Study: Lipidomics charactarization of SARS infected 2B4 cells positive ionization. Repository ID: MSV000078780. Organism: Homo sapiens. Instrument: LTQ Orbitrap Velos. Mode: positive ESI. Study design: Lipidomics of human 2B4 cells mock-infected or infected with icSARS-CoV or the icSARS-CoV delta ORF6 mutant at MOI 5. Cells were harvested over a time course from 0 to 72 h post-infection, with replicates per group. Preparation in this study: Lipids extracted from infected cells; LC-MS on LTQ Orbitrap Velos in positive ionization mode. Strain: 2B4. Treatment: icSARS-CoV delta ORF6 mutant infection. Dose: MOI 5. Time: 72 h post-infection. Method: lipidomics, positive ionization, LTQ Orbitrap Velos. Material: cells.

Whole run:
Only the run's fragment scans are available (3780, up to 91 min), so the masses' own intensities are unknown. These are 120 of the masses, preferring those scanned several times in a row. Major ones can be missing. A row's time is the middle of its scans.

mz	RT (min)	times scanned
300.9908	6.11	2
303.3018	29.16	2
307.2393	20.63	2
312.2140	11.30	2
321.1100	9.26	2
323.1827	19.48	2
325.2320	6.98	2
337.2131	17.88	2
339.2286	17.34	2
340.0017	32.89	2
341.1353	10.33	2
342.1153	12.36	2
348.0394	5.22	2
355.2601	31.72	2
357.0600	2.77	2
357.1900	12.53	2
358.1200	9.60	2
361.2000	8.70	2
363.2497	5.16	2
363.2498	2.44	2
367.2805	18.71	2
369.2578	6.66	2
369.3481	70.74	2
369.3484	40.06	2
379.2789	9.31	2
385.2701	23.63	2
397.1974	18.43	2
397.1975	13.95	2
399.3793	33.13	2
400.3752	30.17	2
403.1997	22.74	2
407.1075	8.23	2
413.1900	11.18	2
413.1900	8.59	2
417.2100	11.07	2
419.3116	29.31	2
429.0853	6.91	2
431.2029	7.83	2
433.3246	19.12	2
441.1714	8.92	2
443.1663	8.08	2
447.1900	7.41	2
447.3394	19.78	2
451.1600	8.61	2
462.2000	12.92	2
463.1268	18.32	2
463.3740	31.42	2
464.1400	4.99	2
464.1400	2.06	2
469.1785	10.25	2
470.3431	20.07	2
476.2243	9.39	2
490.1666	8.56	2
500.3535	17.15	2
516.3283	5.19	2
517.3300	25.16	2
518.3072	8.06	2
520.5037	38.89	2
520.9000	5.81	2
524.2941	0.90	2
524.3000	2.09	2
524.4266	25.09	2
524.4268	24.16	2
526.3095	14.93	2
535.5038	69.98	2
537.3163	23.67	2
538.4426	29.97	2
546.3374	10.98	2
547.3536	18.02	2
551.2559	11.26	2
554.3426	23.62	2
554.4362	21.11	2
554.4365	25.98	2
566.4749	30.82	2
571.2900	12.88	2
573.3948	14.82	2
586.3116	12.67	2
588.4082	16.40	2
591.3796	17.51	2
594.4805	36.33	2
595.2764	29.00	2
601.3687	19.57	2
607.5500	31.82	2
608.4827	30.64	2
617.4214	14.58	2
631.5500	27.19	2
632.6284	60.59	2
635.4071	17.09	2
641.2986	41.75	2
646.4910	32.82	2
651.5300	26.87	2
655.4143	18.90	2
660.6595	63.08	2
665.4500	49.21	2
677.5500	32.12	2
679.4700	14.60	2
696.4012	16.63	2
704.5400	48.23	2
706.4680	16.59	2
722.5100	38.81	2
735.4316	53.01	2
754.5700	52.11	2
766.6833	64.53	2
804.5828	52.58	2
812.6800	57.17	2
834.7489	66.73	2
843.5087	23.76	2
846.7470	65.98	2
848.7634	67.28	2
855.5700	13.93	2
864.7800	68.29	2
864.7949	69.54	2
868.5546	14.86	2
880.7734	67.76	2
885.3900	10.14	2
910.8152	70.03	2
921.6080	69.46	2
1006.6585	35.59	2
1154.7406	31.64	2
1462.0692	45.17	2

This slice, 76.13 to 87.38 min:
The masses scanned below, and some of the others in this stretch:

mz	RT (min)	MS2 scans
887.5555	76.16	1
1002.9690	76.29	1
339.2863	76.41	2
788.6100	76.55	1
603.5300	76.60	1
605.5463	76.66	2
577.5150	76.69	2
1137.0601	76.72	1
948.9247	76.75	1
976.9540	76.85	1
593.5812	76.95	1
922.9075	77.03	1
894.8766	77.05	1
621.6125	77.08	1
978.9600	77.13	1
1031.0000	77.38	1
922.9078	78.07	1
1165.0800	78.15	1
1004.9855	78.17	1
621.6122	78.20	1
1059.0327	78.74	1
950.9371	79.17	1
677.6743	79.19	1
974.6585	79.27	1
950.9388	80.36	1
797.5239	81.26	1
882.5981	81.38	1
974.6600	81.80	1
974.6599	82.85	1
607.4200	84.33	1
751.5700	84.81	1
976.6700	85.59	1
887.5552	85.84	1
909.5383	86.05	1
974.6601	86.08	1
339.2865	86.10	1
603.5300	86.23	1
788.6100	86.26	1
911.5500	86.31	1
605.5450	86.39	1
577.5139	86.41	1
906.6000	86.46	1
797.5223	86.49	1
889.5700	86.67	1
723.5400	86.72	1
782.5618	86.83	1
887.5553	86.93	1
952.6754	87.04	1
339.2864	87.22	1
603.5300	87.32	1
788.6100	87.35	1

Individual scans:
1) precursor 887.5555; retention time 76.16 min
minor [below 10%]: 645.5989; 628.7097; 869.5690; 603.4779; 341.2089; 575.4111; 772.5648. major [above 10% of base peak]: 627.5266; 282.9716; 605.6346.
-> Ion formula probably C47H84O13P+.

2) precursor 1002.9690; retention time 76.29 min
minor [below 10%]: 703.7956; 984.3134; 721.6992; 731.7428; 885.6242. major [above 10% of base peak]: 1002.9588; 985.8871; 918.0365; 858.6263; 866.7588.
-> Ion formula probably C65H128NO5+. A better scan would help confirm this.

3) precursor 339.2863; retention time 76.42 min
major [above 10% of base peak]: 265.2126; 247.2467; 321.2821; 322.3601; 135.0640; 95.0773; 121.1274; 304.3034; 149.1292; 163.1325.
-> Ion formula C21H39O3+; adduct and structure open. A better scan would help confirm this. Much of the strong signal is not assigned to this ion.

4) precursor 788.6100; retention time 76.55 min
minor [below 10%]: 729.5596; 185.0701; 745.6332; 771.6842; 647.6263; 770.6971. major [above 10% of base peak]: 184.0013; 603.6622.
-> Ion formula probably C44H87NO8P+. A better scan would help confirm this.

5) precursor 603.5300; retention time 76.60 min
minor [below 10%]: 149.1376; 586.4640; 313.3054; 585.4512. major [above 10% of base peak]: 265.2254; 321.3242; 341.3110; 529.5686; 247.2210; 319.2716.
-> Ion formula probably C39H71O4+.

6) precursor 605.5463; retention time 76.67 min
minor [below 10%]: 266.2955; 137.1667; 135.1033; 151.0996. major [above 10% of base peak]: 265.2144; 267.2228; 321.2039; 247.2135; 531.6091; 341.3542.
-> Ion formula C39H73O4+; adduct and structure open. A better scan would help confirm this.

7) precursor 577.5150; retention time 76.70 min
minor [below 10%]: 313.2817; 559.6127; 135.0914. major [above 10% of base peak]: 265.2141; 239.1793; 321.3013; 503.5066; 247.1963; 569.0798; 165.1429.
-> Ion formula probably C37H69O4+. A better scan would help confirm this.

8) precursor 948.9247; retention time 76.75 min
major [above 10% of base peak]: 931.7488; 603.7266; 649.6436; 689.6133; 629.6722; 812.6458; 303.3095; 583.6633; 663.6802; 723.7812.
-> Ion formula probably C61H122NO5+.

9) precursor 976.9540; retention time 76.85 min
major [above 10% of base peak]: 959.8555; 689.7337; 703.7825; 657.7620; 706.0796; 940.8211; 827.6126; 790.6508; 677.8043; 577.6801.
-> Ion formula probably C63H126NO5+. A better scan would help confirm this.

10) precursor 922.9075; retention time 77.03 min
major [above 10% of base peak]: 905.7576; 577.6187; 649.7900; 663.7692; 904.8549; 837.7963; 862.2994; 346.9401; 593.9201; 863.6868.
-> Ion formula probably C59H120NO5+. A better scan would help confirm this.

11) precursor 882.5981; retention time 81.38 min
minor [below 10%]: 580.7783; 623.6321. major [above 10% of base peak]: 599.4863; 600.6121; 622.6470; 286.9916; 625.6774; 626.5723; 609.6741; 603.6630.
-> Ion formula probably C45H89NO13P+. Another ion of the same compound would help confirm this.

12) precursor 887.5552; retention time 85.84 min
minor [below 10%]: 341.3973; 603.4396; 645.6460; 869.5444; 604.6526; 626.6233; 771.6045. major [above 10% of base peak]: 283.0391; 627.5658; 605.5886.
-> Ion formula probably C47H84O13P+. A better scan would help confirm this.

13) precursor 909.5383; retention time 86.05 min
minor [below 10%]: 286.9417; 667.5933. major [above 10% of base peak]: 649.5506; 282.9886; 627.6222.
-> Probably PI 38:4, C47H83O13P, as [M+Na]+. Another ion of the same compound would help confirm this. Confidence 0.74.
Peaks: 286.9417 = C5H4O12P+

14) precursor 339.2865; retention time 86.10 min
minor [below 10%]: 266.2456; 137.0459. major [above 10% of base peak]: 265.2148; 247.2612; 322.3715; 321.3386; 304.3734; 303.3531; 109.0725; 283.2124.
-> Ion formula probably C21H39O3+. Possibly formed in the source.

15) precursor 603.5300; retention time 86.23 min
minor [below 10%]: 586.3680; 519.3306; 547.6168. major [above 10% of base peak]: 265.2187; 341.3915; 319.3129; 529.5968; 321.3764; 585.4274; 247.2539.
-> Ion formula probably C39H71O4+. A better scan would help confirm this.

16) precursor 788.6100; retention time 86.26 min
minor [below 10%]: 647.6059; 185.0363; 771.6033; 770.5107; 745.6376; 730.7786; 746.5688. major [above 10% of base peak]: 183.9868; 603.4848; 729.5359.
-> Ion formula probably C44H87NO8P+.

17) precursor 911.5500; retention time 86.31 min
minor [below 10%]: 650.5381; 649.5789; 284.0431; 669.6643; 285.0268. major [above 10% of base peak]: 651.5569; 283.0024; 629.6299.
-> A weak lead: PI 38:3, C47H85O13P, [M+Na]+. A better scan would help confirm this. Confidence 0.59.

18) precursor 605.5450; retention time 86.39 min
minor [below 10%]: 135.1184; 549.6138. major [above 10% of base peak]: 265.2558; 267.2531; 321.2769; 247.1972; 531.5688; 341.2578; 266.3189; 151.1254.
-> Ion formula probably C39H73O4+.

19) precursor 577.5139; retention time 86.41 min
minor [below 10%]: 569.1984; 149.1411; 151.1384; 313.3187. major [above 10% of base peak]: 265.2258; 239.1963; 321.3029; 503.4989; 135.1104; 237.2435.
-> Ion formula probably C37H69O4+. A better scan would help confirm this.

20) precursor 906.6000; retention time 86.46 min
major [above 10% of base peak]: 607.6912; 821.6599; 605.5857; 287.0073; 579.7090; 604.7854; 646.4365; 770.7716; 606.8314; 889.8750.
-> Ion formula probably C47H89NO13P+. Another ion of the same compound would help confirm this. Much of the strong signal is not assigned to this ion.

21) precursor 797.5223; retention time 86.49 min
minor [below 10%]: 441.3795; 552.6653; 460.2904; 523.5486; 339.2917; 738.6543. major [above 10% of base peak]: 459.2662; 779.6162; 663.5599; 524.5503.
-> Ion formula probably C42H79NaO10P+. A better scan would help confirm this.

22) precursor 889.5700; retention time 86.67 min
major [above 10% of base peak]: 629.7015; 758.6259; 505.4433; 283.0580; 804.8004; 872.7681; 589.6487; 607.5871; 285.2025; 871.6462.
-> Ion formula probably C47H86O13P+. Another ion of the same compound would help confirm this.

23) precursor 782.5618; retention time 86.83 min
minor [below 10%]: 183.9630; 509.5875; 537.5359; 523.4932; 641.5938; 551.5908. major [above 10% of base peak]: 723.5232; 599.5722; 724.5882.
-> Ion formula probably C44H81NO8P+. A better scan would help confirm this.

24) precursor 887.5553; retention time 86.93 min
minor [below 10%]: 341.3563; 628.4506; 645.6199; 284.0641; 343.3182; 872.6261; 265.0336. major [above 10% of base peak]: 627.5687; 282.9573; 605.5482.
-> Ion formula probably C47H84O13P+. A better scan would help confirm this.

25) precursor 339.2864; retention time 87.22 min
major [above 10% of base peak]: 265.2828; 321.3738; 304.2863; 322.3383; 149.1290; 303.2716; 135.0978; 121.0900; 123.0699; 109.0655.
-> Ion formula C21H39O3+; adduct and structure open. A better scan would help confirm this. Much of the strong signal is not assigned to this ion.

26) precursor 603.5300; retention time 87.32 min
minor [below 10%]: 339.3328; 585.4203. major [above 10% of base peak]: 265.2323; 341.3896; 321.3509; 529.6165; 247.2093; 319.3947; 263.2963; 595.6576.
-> Ion formula probably C39H71O4+.

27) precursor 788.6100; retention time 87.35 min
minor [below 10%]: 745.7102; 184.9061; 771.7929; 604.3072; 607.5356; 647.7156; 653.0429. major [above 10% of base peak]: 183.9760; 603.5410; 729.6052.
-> Ion formula probably C44H87NO8P+. Confidence 0.61. Likely class: Glycerophospholipids.
Peaks: 603.5410 = C36H76O4P+ loss of C8H11NO4

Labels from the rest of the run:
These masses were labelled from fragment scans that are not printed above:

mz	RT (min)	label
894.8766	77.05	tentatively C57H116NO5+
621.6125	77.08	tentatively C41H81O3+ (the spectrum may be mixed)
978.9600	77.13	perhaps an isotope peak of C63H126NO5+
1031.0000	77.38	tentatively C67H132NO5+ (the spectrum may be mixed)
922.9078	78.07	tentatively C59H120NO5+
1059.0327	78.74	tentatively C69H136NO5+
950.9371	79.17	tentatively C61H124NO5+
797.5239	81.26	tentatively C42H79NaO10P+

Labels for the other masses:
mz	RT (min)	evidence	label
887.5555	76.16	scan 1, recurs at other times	tentatively C47H84O13P+ (perhaps background, or a peak's tail)
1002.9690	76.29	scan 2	tentatively C65H128NO5+
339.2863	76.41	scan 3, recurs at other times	probably C21H39O3+ (the spectrum may be mixed) (perhaps background, or a peak's tail)
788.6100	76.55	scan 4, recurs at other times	tentatively C44H87NO8P+ (perhaps background, or a peak's tail)
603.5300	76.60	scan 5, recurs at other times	tentatively C39H71O4+ (perhaps background, or a peak's tail)
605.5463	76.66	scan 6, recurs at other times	probably C39H73O4+ (perhaps background, or a peak's tail)
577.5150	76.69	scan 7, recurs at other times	tentatively C37H69O4+ (perhaps background, or a peak's tail)
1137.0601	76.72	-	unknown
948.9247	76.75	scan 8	tentatively C61H122NO5+
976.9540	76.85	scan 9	tentatively C63H126NO5+
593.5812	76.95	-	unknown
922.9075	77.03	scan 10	tentatively C59H120NO5+
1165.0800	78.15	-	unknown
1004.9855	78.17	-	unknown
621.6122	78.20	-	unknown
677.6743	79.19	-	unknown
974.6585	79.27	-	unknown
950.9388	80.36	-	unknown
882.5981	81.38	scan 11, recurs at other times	tentatively C45H89NO13P+ (perhaps background, or a peak's tail)
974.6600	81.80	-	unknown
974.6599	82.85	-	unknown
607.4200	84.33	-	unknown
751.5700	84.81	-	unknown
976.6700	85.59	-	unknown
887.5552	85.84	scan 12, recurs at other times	tentatively C47H84O13P+ (perhaps background, or a peak's tail)
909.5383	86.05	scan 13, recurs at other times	likely PI 38:4, C47H83O13P [M+Na]+ (perhaps background, or a peak's tail)
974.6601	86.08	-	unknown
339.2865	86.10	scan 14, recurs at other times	tentatively C21H39O3+ (perhaps background, or a peak's tail)
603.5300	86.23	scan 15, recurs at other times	tentatively C39H71O4+ (perhaps background, or a peak's tail)
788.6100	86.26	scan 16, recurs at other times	tentatively C44H87NO8P+ (perhaps background, or a peak's tail)
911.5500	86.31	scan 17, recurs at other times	tentatively PI 38:3, C47H85O13P [M+Na]+ (perhaps background, or a peak's tail)
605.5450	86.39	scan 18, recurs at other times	tentatively C39H73O4+ (perhaps background, or a peak's tail)
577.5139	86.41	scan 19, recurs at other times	tentatively C37H69O4+ (perhaps background, or a peak's tail)
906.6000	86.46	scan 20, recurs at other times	tentatively C47H89NO13P+ (the spectrum may be mixed) (perhaps background, or a peak's tail)
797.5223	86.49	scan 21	tentatively C42H79NaO10P+
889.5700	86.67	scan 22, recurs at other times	tentatively C47H86O13P+ (perhaps background, or a peak's tail)
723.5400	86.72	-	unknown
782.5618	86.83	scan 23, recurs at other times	tentatively C44H81NO8P+ (perhaps background, or a peak's tail)
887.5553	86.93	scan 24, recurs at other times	tentatively C47H84O13P+ (perhaps background, or a peak's tail)
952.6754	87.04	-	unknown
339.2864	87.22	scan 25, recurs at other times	probably C21H39O3+ (the spectrum may be mixed) (perhaps background, or a peak's tail)
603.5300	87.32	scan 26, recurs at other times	tentatively C39H71O4+ (perhaps background, or a peak's tail)
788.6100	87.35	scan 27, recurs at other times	tentatively C44H87NO8P+ (perhaps background, or a peak's tail)